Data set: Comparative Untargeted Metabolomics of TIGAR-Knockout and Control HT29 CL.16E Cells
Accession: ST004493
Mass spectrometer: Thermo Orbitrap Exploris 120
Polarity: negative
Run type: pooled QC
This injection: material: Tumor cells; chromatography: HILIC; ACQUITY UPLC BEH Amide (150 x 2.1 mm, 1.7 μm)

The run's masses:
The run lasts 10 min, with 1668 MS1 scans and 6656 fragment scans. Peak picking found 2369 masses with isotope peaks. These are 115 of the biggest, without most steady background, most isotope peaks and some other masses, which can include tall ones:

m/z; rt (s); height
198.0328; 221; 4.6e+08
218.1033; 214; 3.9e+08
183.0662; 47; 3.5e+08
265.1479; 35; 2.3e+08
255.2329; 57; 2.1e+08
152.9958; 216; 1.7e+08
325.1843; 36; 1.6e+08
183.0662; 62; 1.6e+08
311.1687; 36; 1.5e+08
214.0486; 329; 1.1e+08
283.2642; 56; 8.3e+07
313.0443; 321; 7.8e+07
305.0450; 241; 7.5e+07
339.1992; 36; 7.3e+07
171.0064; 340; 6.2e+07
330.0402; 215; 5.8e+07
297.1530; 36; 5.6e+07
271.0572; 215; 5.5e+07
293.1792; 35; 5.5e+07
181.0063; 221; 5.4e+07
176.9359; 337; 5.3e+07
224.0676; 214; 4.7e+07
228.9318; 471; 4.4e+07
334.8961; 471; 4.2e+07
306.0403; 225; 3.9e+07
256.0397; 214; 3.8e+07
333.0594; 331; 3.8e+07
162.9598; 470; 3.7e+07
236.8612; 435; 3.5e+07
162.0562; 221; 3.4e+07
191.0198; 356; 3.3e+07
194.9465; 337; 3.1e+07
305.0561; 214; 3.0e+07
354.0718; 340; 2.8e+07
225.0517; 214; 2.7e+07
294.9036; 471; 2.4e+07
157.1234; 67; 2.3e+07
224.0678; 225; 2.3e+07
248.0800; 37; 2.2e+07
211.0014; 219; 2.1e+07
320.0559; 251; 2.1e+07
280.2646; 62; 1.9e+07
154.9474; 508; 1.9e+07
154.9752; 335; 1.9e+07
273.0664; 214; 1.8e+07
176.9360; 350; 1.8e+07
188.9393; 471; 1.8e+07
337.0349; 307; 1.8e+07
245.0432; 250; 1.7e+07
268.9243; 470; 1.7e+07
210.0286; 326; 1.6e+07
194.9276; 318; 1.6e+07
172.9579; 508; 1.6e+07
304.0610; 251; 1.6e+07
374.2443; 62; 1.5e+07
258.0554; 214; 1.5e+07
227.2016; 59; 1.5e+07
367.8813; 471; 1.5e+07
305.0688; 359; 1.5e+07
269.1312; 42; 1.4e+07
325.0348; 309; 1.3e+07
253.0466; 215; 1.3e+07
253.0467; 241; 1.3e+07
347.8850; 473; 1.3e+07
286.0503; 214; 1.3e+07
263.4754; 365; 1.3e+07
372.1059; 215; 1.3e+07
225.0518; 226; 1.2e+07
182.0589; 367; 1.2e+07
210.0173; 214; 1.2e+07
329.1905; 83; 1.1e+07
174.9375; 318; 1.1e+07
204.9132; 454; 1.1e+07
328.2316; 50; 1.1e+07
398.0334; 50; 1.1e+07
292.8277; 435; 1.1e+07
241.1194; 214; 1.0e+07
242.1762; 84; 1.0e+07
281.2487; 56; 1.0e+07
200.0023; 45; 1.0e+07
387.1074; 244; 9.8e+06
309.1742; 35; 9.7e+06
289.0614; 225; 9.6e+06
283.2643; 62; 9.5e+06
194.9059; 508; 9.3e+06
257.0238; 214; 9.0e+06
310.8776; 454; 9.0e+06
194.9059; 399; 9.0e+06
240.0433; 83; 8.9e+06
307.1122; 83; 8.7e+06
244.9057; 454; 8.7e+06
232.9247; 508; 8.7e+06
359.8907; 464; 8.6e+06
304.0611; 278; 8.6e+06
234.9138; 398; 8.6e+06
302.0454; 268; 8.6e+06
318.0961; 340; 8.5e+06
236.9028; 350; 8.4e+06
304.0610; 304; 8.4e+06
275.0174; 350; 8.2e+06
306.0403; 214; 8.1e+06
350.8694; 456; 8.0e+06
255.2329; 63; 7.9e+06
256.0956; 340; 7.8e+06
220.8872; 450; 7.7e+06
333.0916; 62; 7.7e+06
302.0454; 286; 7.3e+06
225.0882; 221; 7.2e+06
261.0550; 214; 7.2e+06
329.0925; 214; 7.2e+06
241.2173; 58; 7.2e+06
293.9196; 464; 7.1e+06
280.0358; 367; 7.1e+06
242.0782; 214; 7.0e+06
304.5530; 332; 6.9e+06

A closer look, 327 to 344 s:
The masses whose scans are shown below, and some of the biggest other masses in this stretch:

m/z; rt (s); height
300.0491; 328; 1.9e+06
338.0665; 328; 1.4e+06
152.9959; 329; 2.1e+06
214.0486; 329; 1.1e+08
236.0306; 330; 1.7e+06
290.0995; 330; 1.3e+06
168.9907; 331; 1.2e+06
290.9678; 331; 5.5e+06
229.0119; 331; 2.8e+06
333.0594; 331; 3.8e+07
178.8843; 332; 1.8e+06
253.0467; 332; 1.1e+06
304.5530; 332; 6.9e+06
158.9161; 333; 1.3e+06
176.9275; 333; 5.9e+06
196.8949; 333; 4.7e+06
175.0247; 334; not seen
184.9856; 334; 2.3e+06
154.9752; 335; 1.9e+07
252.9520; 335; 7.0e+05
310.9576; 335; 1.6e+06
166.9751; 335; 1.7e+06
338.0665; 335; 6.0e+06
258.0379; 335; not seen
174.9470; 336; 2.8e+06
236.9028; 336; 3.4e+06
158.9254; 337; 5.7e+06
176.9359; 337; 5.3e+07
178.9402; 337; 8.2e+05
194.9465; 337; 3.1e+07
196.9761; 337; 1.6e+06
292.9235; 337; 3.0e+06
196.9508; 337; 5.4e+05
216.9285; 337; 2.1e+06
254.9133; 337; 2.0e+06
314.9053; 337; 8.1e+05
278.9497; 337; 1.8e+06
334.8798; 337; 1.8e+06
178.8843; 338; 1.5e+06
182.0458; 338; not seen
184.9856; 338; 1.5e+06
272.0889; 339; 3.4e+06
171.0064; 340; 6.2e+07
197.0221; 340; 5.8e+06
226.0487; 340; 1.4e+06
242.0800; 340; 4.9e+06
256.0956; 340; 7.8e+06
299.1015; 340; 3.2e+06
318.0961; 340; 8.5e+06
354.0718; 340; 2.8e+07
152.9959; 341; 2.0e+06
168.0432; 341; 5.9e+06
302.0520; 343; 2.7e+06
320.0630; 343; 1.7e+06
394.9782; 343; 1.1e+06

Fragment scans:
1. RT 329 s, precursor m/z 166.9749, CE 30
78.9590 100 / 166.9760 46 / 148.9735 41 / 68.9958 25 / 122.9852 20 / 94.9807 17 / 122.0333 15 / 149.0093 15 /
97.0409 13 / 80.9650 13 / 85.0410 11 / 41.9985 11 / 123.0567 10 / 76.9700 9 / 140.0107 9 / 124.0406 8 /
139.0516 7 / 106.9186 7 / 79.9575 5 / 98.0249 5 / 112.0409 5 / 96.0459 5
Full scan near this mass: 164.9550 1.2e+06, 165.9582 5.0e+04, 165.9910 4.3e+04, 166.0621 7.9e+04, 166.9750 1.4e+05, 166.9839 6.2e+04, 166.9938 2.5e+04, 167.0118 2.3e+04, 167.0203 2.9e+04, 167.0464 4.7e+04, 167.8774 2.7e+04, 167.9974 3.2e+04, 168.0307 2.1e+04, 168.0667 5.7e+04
Ion C3H4O6P-, likely [M-H]- of C3H5O6P; structure open. The spectrum may be mixed.

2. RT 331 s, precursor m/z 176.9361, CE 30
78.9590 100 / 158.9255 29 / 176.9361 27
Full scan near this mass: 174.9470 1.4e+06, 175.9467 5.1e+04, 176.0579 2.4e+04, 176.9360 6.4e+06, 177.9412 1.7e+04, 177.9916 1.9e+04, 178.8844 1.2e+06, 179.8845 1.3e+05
Likely inorganic or metal-containing ion. This scan alone may not settle the call.

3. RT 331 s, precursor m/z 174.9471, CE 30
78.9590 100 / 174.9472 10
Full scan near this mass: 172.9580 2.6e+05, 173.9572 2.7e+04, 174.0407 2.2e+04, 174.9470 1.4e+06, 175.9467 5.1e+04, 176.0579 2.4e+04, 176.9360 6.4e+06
Likely inorganic or metal-containing ion. This scan alone may not settle the call.

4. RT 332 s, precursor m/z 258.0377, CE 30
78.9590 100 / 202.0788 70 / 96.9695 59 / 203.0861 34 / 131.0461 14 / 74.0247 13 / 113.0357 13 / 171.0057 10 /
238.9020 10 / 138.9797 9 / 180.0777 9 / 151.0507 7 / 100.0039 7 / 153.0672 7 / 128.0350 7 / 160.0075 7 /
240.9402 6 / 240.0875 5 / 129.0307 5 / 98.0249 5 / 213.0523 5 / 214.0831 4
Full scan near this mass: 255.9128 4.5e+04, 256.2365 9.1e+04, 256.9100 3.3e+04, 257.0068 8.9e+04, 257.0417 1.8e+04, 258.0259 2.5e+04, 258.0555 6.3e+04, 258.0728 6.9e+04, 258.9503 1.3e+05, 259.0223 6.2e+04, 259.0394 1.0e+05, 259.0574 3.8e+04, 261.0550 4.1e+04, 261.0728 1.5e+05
Best ion formula, uncertain: C6H13NO8P-. This scan alone may not settle the call.
Peak formulas, by exact mass:
  171.0057 = C3H8O6P- (C3H5NO2 lost)
  138.9797 = C2H4O5P- (C4H9NO3 lost)
  128.0350 = C5H6NO3-
  100.0039 = C3H2NO3-
  98.0249 = C4H4NO2-
  96.9695 = H2O4P- (C6H11NO4 lost)
  78.9590 = O3P- (C6H13NO5 lost)
  74.0247 = C2H4NO2- (C4H9O6P lost)
Ranked candidates for C6H14NO8P [M-H]-:
  glycero-3-phosphoserine, NC(COP(=O)(O)OCC(O)CO)C(=O)O: 0.11
  Glucosamine-1P, NC1C(OP(=O)(O)O)OC(CO)C(O)C1O: 0.07
  other: 0.82

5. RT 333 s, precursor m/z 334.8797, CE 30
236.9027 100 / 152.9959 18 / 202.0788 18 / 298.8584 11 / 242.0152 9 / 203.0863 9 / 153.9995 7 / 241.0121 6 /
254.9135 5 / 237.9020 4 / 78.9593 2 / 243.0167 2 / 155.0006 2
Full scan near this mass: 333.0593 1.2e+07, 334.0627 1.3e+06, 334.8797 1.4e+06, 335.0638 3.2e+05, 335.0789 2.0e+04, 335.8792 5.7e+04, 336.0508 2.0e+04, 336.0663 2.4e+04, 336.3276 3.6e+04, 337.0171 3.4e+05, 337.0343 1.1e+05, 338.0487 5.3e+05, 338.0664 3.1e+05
Likely inorganic or metal-containing ion.

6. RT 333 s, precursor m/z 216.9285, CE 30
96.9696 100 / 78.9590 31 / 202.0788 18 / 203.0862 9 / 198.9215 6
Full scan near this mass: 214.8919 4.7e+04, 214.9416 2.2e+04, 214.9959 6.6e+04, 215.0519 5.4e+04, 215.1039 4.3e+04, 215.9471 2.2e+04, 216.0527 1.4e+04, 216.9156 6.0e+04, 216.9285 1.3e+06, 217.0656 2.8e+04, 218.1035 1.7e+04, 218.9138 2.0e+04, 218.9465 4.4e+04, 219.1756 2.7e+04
Likely inorganic or metal-containing ion.

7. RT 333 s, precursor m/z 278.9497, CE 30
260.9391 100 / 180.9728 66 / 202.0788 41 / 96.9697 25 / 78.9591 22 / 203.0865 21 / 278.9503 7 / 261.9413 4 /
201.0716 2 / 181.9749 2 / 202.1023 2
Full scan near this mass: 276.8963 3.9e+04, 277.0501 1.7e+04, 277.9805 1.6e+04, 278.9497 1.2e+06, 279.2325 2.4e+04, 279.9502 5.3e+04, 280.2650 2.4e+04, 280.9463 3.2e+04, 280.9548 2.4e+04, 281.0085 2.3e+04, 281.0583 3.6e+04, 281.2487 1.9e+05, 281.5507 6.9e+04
Likely inorganic or metal-containing ion.

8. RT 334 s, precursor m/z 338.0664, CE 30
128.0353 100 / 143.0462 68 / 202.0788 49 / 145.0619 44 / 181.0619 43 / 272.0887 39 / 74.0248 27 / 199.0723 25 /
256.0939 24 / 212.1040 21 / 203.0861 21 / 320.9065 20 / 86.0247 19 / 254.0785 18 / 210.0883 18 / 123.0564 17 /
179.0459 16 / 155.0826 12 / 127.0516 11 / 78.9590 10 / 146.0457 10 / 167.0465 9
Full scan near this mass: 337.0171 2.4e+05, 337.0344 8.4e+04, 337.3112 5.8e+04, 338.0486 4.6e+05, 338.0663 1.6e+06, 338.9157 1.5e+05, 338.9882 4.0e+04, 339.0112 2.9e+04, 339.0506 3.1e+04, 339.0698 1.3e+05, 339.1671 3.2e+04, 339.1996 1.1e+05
Tentatively NC(CCC(=O)NC(CS(=O)O)C(=O)NCC(=O)O)C(=O)O or a related isomer (C10H17N3O8S, [M-H]-). Likely class: Carboxylic acids and derivatives.
Peak formulas, by exact mass:
  272.0887 = C10H14N3O6- (H2O2S lost)
  256.0939 = C10H14N3O5- (H2O3S lost)
  254.0785 = C10H12N3O5-
  212.1040 = C9H14N3O3- (CH2O5S lost)
  210.0883 = C9H12N3O3- (CH4O5S lost)
  199.0723 = C8H11N2O4- (C2H5NO4S lost)
  181.0619 = C8H9N2O3- (C2H7NO5S lost)
  179.0459 = C8H7N2O3-
  167.0465 = C7H7N2O3- (C3H9NO5S lost)
  155.0826 = C7H11N2O2- (C3H5NO6S lost)
  146.0457 = C5H8NO4- (C5H8N2O4S lost)
  145.0619 = C5H9N2O3- (C5H7NO5S lost)
  143.0462 = C5H7N2O3- (C5H9NO5S lost)
  128.0353 = C5H6NO3-
  127.0516 = C5H7N2O2-
  123.0564 = C6H7N2O-
  86.0247 = C3H4NO2-
  74.0248 = C2H4NO2-

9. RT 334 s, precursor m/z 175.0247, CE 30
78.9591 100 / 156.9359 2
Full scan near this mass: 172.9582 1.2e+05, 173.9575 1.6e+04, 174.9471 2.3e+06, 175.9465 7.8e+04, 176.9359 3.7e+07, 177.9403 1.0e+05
Best ion formula, uncertain: C6H7O6-. This scan alone may not settle the call. Some main peaks are unassigned, so the spectrum may be mixed.

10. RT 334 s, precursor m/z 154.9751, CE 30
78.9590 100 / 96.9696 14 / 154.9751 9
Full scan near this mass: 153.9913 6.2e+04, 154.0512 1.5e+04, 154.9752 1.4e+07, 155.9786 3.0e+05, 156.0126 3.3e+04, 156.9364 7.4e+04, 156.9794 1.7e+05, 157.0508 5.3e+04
Likely 2-Phosphoglycolic Acid, O=C(O)COP(=O)(O)O (C2H5O6P, [M-H]-). Likely class: Organic phosphoric acids and derivatives.
Peak formulas, by exact mass:
  154.9751 = precursor
  96.9696 = H2O4P- dihydrogen phosphate
  78.9590 = O3P- metaphosphate
Ranked candidates for C2H5O6P [M-H]-:
  2-Phosphoglycolic Acid, O=C(O)COP(=O)(O)O: 0.82
  other: 0.18

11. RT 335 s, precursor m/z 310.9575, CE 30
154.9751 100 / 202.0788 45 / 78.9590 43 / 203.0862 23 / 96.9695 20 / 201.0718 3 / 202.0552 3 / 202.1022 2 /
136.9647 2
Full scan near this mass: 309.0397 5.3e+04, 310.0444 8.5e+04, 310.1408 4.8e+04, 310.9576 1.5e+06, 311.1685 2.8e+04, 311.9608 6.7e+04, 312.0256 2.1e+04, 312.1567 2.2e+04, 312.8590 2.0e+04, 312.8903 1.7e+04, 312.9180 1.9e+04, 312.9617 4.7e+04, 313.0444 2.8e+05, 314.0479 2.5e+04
Appears at about the same time as scan 10, and the two masses fit one molecule, C2H5O6P, as [M-H]- there and [2M-H]- here. So this ion is probably C4H9O12P2-.
Peak formulas, by exact mass:
  154.9751 = C2H4O6P- (C2H5O6P lost)
  96.9695 = H2O4P-
  78.9590 = O3P-

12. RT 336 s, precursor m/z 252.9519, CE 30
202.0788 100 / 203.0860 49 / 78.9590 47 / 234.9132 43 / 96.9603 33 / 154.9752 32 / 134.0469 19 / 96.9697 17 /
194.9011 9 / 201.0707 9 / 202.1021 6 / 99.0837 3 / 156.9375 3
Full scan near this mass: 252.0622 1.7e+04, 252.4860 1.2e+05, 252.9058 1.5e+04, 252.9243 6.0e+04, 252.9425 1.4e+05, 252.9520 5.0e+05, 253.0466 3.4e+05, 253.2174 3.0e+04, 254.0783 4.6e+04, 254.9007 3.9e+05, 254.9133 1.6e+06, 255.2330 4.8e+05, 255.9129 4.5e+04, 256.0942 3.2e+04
Precursor loses H3PO4 to 154.9752. The spectrum may be mixed.

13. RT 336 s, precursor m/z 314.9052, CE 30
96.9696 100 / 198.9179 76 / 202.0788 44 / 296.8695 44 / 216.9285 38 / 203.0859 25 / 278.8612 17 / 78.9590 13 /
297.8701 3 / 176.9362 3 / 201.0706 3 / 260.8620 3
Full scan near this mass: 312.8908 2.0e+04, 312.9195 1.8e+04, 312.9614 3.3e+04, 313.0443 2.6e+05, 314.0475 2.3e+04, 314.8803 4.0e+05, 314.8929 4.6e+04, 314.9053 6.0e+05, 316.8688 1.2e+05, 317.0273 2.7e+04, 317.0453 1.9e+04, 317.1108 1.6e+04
Likely inorganic or metal-containing ion.

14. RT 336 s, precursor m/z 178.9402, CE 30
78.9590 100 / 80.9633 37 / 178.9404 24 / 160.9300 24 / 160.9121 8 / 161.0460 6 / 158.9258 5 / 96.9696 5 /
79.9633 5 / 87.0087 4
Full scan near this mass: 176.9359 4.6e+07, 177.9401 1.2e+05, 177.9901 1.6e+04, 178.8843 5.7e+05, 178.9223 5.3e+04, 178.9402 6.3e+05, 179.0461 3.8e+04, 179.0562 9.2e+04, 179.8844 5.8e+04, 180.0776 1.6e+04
Likely inorganic or metal-containing ion. The spectrum may be mixed.

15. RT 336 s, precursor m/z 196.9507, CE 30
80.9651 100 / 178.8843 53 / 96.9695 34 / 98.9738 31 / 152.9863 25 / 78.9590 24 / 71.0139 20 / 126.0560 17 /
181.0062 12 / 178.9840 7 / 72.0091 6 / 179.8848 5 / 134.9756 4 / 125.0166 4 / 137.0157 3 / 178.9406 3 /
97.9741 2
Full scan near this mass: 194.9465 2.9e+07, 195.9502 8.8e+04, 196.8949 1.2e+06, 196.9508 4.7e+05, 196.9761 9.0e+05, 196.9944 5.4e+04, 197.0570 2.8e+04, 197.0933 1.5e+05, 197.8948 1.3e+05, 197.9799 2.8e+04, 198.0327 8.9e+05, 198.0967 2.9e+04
Likely inorganic or metal-containing ion. The spectrum may be mixed.

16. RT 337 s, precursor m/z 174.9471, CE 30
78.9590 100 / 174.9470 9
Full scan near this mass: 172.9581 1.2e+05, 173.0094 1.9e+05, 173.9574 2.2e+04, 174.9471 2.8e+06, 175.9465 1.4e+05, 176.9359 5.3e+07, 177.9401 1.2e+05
Likely inorganic or metal-containing ion.

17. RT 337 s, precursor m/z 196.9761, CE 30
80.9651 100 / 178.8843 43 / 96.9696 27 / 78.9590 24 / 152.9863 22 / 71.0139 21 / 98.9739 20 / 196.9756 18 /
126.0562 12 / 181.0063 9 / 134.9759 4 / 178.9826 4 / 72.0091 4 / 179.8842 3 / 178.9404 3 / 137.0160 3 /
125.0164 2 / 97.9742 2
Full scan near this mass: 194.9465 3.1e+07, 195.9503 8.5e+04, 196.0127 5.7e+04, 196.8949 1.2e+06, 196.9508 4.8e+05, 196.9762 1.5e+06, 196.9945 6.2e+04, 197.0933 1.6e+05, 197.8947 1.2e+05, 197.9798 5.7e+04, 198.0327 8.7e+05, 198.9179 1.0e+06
Ion C4H5O7S-, likely [M-H]- of C4H6O7S; structure open.
Peak formulas, by exact mass:
  196.9756 = precursor
  152.9863 = C3H5O5S- (CO2 lost)
  134.9759 = C3H3O4S- (CH2O3 lost)
  80.9651 = HO3S- (C4H4O4 lost)
  71.0139 = C3H3O2- (CH2O5S lost)
Ranked candidates for C4H6O7S [M-H]-:
  Sulfosuccinic acid, O=C(O)CC(C(=O)O)S(=O)(=O)O: 0.43
  other: 0.57

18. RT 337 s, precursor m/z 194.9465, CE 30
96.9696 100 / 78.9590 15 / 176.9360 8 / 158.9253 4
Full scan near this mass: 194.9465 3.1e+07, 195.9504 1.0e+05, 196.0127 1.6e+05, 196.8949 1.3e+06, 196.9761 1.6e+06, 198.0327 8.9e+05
Likely inorganic or metal-containing ion.

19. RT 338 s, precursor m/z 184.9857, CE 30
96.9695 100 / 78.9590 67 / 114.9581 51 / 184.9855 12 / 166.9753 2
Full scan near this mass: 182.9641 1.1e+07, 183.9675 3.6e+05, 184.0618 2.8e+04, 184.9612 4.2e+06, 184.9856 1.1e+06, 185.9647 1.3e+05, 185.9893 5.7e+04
Ion C3H6O7P-, likely [M-H]- of C3H7O7P; structure open.
Peak formulas, by exact mass:
  184.9855 = precursor
  96.9695 = H2O4P- (C3H4O3 lost)
  78.9590 = O3P- (C3H6O4 lost)
Ranked candidates for C3H7O7P [M-H]-:
  3-phosphoglyceric acid, O=C(O)C(O)COP(=O)(O)O: 0.25
  2-phosphoglyceric acid, O=C(O)C(CO)OP(=O)(O)O: 0.22
  phosphono 2,3-dihydroxypropanoate, O=C(OP(=O)(O)O)C(O)CO: 0.07
  other: 0.46

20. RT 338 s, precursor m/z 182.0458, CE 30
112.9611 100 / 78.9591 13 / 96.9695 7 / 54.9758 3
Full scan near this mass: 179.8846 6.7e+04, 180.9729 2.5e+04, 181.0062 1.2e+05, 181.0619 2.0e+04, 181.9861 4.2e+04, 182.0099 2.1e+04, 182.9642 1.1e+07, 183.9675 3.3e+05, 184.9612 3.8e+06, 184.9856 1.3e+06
Best ion formula, uncertain: C8H8NO4-. This ion alone may not settle the call. Some main peaks are unassigned, so the spectrum may be mixed.

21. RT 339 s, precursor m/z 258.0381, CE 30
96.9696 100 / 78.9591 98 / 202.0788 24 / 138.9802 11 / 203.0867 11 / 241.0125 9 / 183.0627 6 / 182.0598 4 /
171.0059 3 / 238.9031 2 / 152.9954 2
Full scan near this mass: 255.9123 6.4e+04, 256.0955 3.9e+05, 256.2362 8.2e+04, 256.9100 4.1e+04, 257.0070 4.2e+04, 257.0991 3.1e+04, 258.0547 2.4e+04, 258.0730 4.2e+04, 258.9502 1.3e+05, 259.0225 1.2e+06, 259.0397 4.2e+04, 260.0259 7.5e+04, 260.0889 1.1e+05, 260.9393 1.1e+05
Ion C6H13NO8P-, likely [M-H]- of C6H14NO8P; structure open.
Peak formulas, by exact mass:
  241.0125 = C6H10O8P- (NH3 lost)
  138.9802 = C2H4O5P- (C4H9NO3 lost)
  96.9696 = H2O4P- (C6H11NO4 lost)
  78.9591 = O3P- (C6H13NO5 lost)
Ranked candidates for C6H14NO8P [M-H]-:
  Glucosamine 6-phosphate, NC1C(O)OC(COP(=O)(O)O)C(O)C1O: 0.28
  NC(C=O)C(O)C(O)C(O)COP(=O)(O)O: 0.10
  NC1OC(COP(=O)(O)O)C(O)C(O)C1O: 0.05
  other: 0.57

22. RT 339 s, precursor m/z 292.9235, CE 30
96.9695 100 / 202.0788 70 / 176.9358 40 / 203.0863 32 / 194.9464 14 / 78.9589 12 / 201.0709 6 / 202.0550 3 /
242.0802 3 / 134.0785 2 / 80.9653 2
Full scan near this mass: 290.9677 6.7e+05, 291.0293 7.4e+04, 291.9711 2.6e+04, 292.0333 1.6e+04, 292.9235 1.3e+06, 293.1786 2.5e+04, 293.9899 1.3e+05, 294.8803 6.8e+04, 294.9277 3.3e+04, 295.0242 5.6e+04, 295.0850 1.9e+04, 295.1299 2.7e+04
Likely inorganic or metal-containing ion.

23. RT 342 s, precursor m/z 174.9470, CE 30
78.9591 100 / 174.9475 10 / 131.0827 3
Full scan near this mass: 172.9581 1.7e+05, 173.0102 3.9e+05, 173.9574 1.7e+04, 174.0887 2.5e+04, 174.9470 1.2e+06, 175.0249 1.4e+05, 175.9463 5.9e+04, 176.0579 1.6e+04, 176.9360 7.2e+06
Likely inorganic or metal-containing ion. This scan alone may not settle the call.

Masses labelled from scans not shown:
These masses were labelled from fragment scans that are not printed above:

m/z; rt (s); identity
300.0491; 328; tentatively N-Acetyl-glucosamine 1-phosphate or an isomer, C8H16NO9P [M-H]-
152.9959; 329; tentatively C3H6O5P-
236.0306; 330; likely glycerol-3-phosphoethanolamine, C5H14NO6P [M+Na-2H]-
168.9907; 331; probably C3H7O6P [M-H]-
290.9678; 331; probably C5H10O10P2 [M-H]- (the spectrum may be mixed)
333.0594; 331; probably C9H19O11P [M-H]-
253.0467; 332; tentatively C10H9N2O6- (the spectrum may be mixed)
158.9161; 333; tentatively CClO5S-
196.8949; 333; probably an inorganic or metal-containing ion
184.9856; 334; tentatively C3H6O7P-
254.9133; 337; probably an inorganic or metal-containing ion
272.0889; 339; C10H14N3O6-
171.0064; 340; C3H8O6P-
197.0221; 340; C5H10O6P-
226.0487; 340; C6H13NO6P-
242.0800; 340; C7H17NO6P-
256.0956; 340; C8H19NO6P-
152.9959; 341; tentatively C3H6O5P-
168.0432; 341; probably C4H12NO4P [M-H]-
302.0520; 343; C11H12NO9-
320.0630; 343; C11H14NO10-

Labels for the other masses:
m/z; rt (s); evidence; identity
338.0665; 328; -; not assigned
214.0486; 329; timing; probably [M-H]- of the molecule that gives 236.0306 (likely glycerol-3-phosphoethanolamine)
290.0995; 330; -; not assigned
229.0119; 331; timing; probably [M+CH3COO]- of the molecule that gives 168.9907 (C3H7O6P)
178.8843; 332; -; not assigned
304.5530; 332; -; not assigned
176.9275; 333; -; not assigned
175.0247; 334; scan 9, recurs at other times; tentatively C6H7O6- (the spectrum may be mixed) (not in the survey scan, so doubtful) (perhaps background, or a peak's tail)
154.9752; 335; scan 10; likely 2-Phosphoglycolic Acid, C2H5O6P [M-H]-
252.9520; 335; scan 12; not assigned
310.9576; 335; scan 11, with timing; probably [2M-H]- of the molecule that gives 154.9752 (likely 2-Phosphoglycolic Acid)
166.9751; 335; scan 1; probably C3H5O6P [M-H]- (the spectrum may be mixed)
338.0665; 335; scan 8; tentatively NC(CCC(=O)NC(CS(=O)O)C(=O)NCC(=O)O)C(=O)O or an isomer, C10H17N3O8S [M-H]-
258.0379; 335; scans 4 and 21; probably C6H14NO8P [M-H]- (not in the survey scan, so doubtful)
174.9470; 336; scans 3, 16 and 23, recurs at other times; probably an inorganic or metal-containing ion (perhaps background, or a peak's tail)
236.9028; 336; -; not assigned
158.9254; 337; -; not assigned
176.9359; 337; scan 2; probably an inorganic or metal-containing ion
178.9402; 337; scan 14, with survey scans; probably an isotope peak of 176.9359
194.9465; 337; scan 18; probably an inorganic or metal-containing ion
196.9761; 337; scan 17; probably C4H6O7S [M-H]-
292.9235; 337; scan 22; probably an inorganic or metal-containing ion
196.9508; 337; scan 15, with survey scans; probably an isotope peak of 194.9465
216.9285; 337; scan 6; probably an inorganic or metal-containing ion
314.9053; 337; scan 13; probably an inorganic or metal-containing ion
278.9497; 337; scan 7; probably an inorganic or metal-containing ion
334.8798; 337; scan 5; probably an inorganic or metal-containing ion
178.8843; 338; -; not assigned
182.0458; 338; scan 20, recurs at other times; tentatively C8H8NO4- (the spectrum may be mixed) (not in the survey scan, so doubtful) (perhaps background, or a peak's tail)
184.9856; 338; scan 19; probably C3H7O7P [M-H]-
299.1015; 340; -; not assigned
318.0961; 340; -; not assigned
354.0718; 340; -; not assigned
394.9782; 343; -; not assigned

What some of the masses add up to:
- At 330 s, 2 masses probably come from one molecule, likely glycerol-3-phosphoethanolamine (C5H14NO6P): 236.0306 [M+Na-2H]- and 214.0486 [M-H]-.
- At 331 s, 2 masses probably come from one molecule, C3H7O6P: 168.9907 [M-H]- and 229.0119 [M+CH3COO]-.
- At 335 s, 2 masses probably come from one molecule, likely 2-Phosphoglycolic Acid (C2H5O6P): 154.9752 [M-H]- and 310.9576 [2M-H]-.